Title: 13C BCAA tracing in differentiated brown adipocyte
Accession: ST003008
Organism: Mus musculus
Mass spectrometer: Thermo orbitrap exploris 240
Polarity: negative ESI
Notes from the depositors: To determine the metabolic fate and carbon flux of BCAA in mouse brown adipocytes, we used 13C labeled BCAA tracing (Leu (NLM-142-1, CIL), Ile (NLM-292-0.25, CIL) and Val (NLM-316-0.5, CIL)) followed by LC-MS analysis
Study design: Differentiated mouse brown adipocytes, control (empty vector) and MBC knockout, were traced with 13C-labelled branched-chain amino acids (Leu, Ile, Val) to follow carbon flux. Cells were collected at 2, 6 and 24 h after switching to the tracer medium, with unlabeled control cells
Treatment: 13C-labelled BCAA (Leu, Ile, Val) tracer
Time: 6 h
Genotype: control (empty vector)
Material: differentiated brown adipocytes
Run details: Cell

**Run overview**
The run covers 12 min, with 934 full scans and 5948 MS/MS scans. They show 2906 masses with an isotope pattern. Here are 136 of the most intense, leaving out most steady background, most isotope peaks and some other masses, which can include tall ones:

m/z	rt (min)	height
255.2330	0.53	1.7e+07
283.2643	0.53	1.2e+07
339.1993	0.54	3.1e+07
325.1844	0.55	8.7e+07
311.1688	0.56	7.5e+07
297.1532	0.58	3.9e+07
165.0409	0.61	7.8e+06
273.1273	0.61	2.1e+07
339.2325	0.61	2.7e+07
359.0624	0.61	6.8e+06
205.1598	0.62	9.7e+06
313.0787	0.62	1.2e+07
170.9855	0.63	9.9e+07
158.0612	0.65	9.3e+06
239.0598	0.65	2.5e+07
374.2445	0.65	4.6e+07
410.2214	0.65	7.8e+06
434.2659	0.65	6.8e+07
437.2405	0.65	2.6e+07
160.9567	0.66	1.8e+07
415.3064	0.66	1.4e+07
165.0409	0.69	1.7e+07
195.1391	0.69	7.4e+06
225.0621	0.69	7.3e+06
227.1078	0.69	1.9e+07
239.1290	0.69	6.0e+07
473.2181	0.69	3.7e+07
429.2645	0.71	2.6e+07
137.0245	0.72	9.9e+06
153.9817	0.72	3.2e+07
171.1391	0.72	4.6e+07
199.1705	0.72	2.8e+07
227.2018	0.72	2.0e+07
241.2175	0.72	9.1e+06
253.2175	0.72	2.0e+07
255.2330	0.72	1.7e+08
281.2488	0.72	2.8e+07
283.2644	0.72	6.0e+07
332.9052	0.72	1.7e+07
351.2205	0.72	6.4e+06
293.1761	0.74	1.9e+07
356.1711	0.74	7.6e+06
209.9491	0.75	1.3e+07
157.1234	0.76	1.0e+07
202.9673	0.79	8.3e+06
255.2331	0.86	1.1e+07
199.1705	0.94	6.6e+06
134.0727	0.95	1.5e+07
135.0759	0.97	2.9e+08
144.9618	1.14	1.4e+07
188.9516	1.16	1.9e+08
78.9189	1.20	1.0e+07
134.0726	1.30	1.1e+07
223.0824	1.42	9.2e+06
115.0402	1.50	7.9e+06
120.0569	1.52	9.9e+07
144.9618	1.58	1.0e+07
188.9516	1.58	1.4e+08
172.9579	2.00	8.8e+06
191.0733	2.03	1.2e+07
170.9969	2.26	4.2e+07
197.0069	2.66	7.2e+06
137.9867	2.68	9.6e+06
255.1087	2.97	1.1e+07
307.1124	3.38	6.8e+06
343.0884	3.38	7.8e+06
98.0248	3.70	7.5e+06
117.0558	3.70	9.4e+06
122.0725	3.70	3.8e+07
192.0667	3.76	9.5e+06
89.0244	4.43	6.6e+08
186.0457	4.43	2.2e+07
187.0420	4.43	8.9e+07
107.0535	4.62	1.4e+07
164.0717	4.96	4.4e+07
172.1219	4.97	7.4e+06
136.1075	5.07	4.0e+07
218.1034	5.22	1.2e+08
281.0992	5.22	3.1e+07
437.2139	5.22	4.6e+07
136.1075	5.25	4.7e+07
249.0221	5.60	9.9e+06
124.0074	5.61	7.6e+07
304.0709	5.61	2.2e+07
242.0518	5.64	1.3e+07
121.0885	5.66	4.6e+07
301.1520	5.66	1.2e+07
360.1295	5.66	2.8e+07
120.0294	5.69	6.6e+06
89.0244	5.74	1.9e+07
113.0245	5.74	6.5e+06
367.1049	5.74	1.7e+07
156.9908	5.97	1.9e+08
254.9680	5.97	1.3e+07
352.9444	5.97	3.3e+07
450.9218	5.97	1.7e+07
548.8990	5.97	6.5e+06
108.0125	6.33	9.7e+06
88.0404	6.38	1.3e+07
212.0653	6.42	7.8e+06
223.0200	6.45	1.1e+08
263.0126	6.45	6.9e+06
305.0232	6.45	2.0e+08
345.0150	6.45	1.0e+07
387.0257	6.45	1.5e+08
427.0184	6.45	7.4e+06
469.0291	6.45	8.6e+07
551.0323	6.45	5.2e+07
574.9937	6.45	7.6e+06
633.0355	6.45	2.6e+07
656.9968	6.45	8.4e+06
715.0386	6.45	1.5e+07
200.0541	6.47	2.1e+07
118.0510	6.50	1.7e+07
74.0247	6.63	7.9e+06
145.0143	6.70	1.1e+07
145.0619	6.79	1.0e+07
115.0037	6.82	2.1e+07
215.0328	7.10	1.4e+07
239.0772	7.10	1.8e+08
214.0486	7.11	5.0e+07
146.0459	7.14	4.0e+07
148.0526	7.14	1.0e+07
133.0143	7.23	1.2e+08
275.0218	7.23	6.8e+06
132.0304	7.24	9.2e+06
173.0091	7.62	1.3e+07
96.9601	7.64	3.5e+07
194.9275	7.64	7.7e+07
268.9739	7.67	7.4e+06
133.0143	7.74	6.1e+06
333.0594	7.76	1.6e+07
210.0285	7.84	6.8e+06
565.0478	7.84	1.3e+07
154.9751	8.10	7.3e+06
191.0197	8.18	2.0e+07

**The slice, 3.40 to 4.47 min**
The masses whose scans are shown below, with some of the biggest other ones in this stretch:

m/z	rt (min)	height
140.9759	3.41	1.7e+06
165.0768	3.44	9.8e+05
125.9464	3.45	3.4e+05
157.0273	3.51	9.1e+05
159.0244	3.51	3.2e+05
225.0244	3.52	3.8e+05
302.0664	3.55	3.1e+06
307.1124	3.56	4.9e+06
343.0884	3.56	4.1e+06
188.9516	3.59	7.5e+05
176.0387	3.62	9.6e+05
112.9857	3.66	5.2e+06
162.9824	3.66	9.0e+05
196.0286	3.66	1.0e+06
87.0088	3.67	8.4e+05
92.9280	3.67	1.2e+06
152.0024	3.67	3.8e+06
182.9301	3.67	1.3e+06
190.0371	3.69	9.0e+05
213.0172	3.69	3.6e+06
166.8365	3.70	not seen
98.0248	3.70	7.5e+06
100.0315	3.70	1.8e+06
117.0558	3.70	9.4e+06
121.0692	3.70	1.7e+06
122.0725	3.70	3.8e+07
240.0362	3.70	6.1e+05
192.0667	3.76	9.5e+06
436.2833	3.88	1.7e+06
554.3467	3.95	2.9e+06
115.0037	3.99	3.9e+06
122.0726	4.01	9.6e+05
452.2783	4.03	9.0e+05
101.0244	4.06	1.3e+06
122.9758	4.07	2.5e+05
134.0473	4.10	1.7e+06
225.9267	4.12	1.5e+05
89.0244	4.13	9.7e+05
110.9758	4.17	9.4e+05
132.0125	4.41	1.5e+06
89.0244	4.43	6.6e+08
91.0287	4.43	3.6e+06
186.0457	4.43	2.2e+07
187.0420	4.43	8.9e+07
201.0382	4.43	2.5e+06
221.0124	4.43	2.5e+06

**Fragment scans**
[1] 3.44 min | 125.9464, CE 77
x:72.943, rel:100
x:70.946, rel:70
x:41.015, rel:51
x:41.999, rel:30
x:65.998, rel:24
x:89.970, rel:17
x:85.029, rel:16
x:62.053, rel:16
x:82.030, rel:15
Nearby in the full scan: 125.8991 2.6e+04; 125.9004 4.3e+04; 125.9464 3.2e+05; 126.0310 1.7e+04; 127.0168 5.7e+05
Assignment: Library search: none. Formula: undetermined. Losses from the precursor: HCl to 89.970.

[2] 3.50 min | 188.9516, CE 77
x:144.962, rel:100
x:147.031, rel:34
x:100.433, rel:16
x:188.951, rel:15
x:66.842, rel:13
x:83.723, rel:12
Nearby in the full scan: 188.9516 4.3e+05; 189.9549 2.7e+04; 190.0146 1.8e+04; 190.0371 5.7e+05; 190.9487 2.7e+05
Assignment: The ion is C7H3Cl2O2-. Estimated probability 1.00. Likely class: Benzene and substituted derivatives.
Annotated peaks:
- 144.962 = C6H3Cl2- (loss of CO2)
- 188.951 = C7H3Cl2O2- precursor

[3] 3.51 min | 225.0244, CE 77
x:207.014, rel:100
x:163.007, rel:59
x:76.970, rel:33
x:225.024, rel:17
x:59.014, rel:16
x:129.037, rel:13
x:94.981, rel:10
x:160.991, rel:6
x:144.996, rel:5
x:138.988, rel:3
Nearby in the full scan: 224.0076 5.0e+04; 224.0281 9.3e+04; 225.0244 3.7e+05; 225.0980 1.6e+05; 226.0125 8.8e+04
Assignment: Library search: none. Formula: undetermined. Losses from the precursor: H2O to 207.014. Fragments with one fitting formula: 59.014 C2H3O2-.

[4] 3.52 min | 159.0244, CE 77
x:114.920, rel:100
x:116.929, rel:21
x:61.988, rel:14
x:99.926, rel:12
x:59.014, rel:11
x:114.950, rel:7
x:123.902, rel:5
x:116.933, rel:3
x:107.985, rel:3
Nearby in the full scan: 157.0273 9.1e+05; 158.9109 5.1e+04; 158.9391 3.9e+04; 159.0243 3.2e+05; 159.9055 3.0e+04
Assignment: Likely inorganic or metal-containing ion. Estimated probability 0.80.

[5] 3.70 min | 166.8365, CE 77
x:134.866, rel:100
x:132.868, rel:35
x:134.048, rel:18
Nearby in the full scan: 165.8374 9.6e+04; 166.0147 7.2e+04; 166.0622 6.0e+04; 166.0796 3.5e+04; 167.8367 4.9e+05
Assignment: Likely inorganic or metal-containing ion. Estimated probability 0.80.

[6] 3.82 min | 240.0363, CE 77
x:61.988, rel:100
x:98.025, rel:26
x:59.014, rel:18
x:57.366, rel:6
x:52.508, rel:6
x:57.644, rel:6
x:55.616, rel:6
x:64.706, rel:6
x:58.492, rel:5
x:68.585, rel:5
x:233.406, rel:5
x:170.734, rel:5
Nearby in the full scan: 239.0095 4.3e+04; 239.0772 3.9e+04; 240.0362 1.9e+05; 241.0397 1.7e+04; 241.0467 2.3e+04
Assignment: Tentative composition C6H10NO9-. Estimated probability 0.66.
Annotated peaks:
- 59.014 = C2H3O2- (loss of C4H7NO7)
- 98.025 = C4H4NO2- (loss of C2H6O7)

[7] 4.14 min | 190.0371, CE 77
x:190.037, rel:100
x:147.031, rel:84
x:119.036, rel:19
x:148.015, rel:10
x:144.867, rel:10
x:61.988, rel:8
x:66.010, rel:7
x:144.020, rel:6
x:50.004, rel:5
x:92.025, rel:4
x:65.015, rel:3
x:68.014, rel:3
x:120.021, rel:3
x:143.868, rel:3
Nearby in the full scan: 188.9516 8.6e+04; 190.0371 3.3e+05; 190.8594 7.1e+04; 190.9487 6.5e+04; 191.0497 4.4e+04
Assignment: C7H4N5O2-; most likely C7H5N5O2 as [M-H]-. No structure assigned. Estimated probability 0.98. Likely class: Pteridines and derivatives.
Annotated peaks:
- 50.004 = C3N- (loss of C4H4N4O2)
- 92.025 = C4H2N3- (loss of C3H2N2O2)
- 119.036 = C5H3N4- (loss of C2HNO2)
- 190.037 = C7H4N5O2- precursor
Chance of each structure for C7H5N5O2 [M-H]-:
- 2-amino-4-oxo-1H-pteridine-6-carbaldehyde, Nc1nc(=O)c2nc(C=O)cnc2[nH]1, p=35%
- 7-amino-8H-pyrazino[2,3-e][1,3]diazepine-5,9-dione, Nc1nc(=O)c2nccnc2c(=O)[nH]1, p=9%
- ADG, NC(=O)C1=C2C(=O)N=C(N)N=C2N=C1, p=4%
- 2-amino-7-methylpteridine-4,6-dione, CC1=NC2=NC(N)=NC(=O)C2=NC1=O, p=4%
- none of these, p=48%

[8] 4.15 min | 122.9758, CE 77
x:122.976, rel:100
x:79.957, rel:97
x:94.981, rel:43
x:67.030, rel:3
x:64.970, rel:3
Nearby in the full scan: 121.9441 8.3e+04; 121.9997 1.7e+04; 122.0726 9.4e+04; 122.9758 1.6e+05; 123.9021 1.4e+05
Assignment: C2H3O4S-; most likely C2H4O4S as [M-H]-. No structure assigned. Estimated probability 0.99. Likely class: Organic sulfonic acids and derivatives.
Annotated peaks:
- 94.981 = CH3O3S- (loss of CO)
- 122.976 = C2H3O4S- precursor
Chance of each structure for C2H4O4S [M-H]-:
- Sulfoacetaldehyde, O=CCS(=O)(=O)O, p=48%
- oxirane-2-sulfonic acid, O=S(=O)(O)C1CO1, p=4%
- none of these, p=48%

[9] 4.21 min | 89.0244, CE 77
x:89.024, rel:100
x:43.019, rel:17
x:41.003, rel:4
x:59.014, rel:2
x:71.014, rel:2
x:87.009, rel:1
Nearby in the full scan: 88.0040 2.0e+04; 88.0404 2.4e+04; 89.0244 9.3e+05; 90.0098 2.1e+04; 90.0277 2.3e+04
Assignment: The ion is C3H5O3-. Estimated probability 1.00.
Annotated peaks:
- 41.003 = C2HO- (loss of CH4O2)
- 43.019 = C2H3O- (loss of CH2O2)
- 59.014 = C2H3O2- (loss of CH2O)
- 71.014 = C3H3O2- (loss of H2O)
- 89.024 = C3H5O3- precursor

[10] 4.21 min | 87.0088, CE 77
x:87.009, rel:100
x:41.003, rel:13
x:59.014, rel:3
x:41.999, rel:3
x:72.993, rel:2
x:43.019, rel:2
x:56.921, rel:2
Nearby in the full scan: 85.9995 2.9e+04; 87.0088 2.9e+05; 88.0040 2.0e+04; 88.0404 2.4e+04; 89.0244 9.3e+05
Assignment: The ion is C3H3O3-. Estimated probability 1.00.
Annotated peaks:
- 41.003 = C2HO- (loss of CH2O2)
- 43.019 = C2H3O- (loss of CO2)
- 59.014 = C2H3O2- (loss of CO)
- 72.993 = C2HO3- (loss of CH2)
- 87.009 = C3H3O3- precursor

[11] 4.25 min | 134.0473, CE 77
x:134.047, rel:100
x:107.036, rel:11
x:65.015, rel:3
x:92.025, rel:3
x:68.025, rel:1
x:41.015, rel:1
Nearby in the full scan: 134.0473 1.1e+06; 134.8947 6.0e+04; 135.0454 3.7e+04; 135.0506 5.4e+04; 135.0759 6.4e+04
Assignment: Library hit: Adenine; C5H5N5; [M-H]-; Nc1ncnc2nc[nH]c12. (Imidazopyrimidines).
Annotated peaks:
- 65.015 = C3HN2- (loss of C2H3N3)
- 92.025 = C4H2N3- (loss of CH2N2)
- 107.036 = C4H3N4- (loss of HCN)
- 134.047 = C5H4N5- precursor

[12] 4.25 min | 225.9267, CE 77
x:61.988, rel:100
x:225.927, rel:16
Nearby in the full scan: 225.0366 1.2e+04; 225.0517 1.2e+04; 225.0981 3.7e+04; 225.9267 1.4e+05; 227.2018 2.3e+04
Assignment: The ion is best explained as C3H2BrFN3O3-.

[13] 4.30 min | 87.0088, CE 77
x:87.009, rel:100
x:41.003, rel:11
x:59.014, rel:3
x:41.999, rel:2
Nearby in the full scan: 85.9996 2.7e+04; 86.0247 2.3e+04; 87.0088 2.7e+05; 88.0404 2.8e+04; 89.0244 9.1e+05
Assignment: The ion is C3H3O3-. Estimated probability 1.00.
Annotated peaks:
- 41.003 = C2HO- (loss of CH2O2)
- 59.014 = C2H3O2- (loss of CO)
- 87.009 = C3H3O3- precursor

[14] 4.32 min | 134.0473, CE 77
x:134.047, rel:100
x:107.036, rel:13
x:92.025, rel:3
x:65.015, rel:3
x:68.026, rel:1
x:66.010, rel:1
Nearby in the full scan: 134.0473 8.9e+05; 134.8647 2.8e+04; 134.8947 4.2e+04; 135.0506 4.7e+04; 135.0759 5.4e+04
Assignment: Best structure, with high confidence: Adenine, Nc1nc[nH]c2ncnc1-2 (C5H5N5, [M-H]-). Estimated probability 0.95.
Annotated peaks:
- 65.015 = C3HN2- (loss of C2H3N3)
- 92.025 = C4H2N3- (loss of CH2N2)
- 107.036 = C4H3N4- (loss of HCN)
- 134.047 = C5H4N5- precursor
Chance of each structure for C5H5N5 [M-H]-:
- Adenine, Nc1nc[nH]c2ncnc1-2, p=95%
- none of these, p=5%

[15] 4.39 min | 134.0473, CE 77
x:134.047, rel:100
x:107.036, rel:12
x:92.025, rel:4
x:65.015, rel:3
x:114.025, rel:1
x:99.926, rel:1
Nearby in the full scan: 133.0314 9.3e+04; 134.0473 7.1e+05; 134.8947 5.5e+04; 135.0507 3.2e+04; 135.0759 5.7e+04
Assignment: Best structure, with high confidence: Adenine, Nc1nc[nH]c2ncnc1-2 (C5H5N5, [M-H]-). Estimated probability 0.94.
Annotated peaks:
- 65.015 = C3HN2- (loss of C2H3N3)
- 92.025 = C4H2N3- (loss of CH2N2)
- 107.036 = C4H3N4- (loss of HCN)
- 134.047 = C5H4N5- precursor
Chance of each structure for C5H5N5 [M-H]-:
- Adenine, Nc1nc[nH]c2ncnc1-2, p=94%
- none of these, p=6%

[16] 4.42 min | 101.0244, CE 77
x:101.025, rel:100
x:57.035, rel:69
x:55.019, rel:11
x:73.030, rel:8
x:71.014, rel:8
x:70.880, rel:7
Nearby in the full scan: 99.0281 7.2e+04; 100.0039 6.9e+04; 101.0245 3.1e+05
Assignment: The ion is C4H5O3-. Estimated probability 1.00.
Annotated peaks:
- 55.019 = C3H3O- (loss of CH2O2)
- 57.035 = C3H5O- (loss of CO2)
- 71.014 = C3H3O2- (loss of CH2O)
- 73.030 = C3H5O2- (loss of CO)
- 101.025 = C4H5O3- precursor

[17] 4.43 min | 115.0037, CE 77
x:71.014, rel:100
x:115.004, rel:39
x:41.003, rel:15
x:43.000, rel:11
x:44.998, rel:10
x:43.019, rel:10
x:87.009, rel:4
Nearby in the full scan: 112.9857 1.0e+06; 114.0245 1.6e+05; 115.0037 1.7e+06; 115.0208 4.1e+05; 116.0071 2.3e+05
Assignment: The ion is C4H3O4-. Estimated probability 1.00.
Annotated peaks:
- 41.003 = C2HO- (loss of C2H2O3)
- 43.019 = C2H3O- (loss of C2O3)
- 44.998 = CHO2- (loss of C3H2O2)
- 71.014 = C3H3O2- (loss of CO2)
- 115.004 = C4H3O4- precursor

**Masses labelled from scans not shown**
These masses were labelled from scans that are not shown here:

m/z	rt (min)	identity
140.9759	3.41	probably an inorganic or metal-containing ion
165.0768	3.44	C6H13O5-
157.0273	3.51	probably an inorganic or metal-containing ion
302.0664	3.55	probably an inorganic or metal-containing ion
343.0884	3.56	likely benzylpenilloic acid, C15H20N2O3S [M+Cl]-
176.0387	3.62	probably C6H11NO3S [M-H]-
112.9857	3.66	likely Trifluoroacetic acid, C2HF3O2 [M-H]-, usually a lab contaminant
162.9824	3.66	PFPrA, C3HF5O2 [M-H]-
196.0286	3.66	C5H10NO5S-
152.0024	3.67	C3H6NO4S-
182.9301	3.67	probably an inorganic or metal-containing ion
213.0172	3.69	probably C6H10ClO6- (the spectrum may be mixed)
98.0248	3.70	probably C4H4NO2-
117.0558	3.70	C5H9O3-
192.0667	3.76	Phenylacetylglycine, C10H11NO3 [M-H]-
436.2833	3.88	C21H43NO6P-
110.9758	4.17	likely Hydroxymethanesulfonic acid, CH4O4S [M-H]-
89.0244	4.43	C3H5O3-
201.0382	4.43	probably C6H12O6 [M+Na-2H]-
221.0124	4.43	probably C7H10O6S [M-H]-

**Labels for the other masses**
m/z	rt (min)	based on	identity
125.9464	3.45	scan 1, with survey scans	probably an isotope peak of 123.9493
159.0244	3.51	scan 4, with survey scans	probably an isotope peak of 157.0273
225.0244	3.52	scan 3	unassigned
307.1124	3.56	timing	probably [M-H]- of the molecule that gives 343.0884 (likely benzylpenilloic acid)
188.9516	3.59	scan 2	C7H3Cl2O2-
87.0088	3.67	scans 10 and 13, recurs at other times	C3H3O3- (perhaps background, or a peak's tail)
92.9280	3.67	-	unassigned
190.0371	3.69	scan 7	probably C7H5N5O2 [M-H]-
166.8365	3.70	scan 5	probably an inorganic or metal-containing ion (not in the survey scan, so doubtful)
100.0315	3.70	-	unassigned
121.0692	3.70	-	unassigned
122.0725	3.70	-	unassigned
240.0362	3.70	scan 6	tentatively C6H10NO9-
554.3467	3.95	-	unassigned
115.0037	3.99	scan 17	C4H3O4-
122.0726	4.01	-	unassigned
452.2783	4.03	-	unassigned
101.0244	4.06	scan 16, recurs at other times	C4H5O3- (perhaps background, or a peak's tail)
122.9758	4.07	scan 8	probably C2H4O4S [M-H]-
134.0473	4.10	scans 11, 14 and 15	putatively Adenine, C5H5N5 [M-H]-
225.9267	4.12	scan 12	C3H2BrFN3O3-
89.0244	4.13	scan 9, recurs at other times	C3H5O3- (perhaps background, or a peak's tail)
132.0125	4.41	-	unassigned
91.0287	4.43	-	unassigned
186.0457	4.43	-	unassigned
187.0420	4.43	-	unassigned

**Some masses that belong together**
- At 3.56 min, 2 masses probably come from one molecule, likely benzylpenilloic acid (C15H20N2O3S): 343.0884 [M+Cl]- and 307.1124 [M-H]-.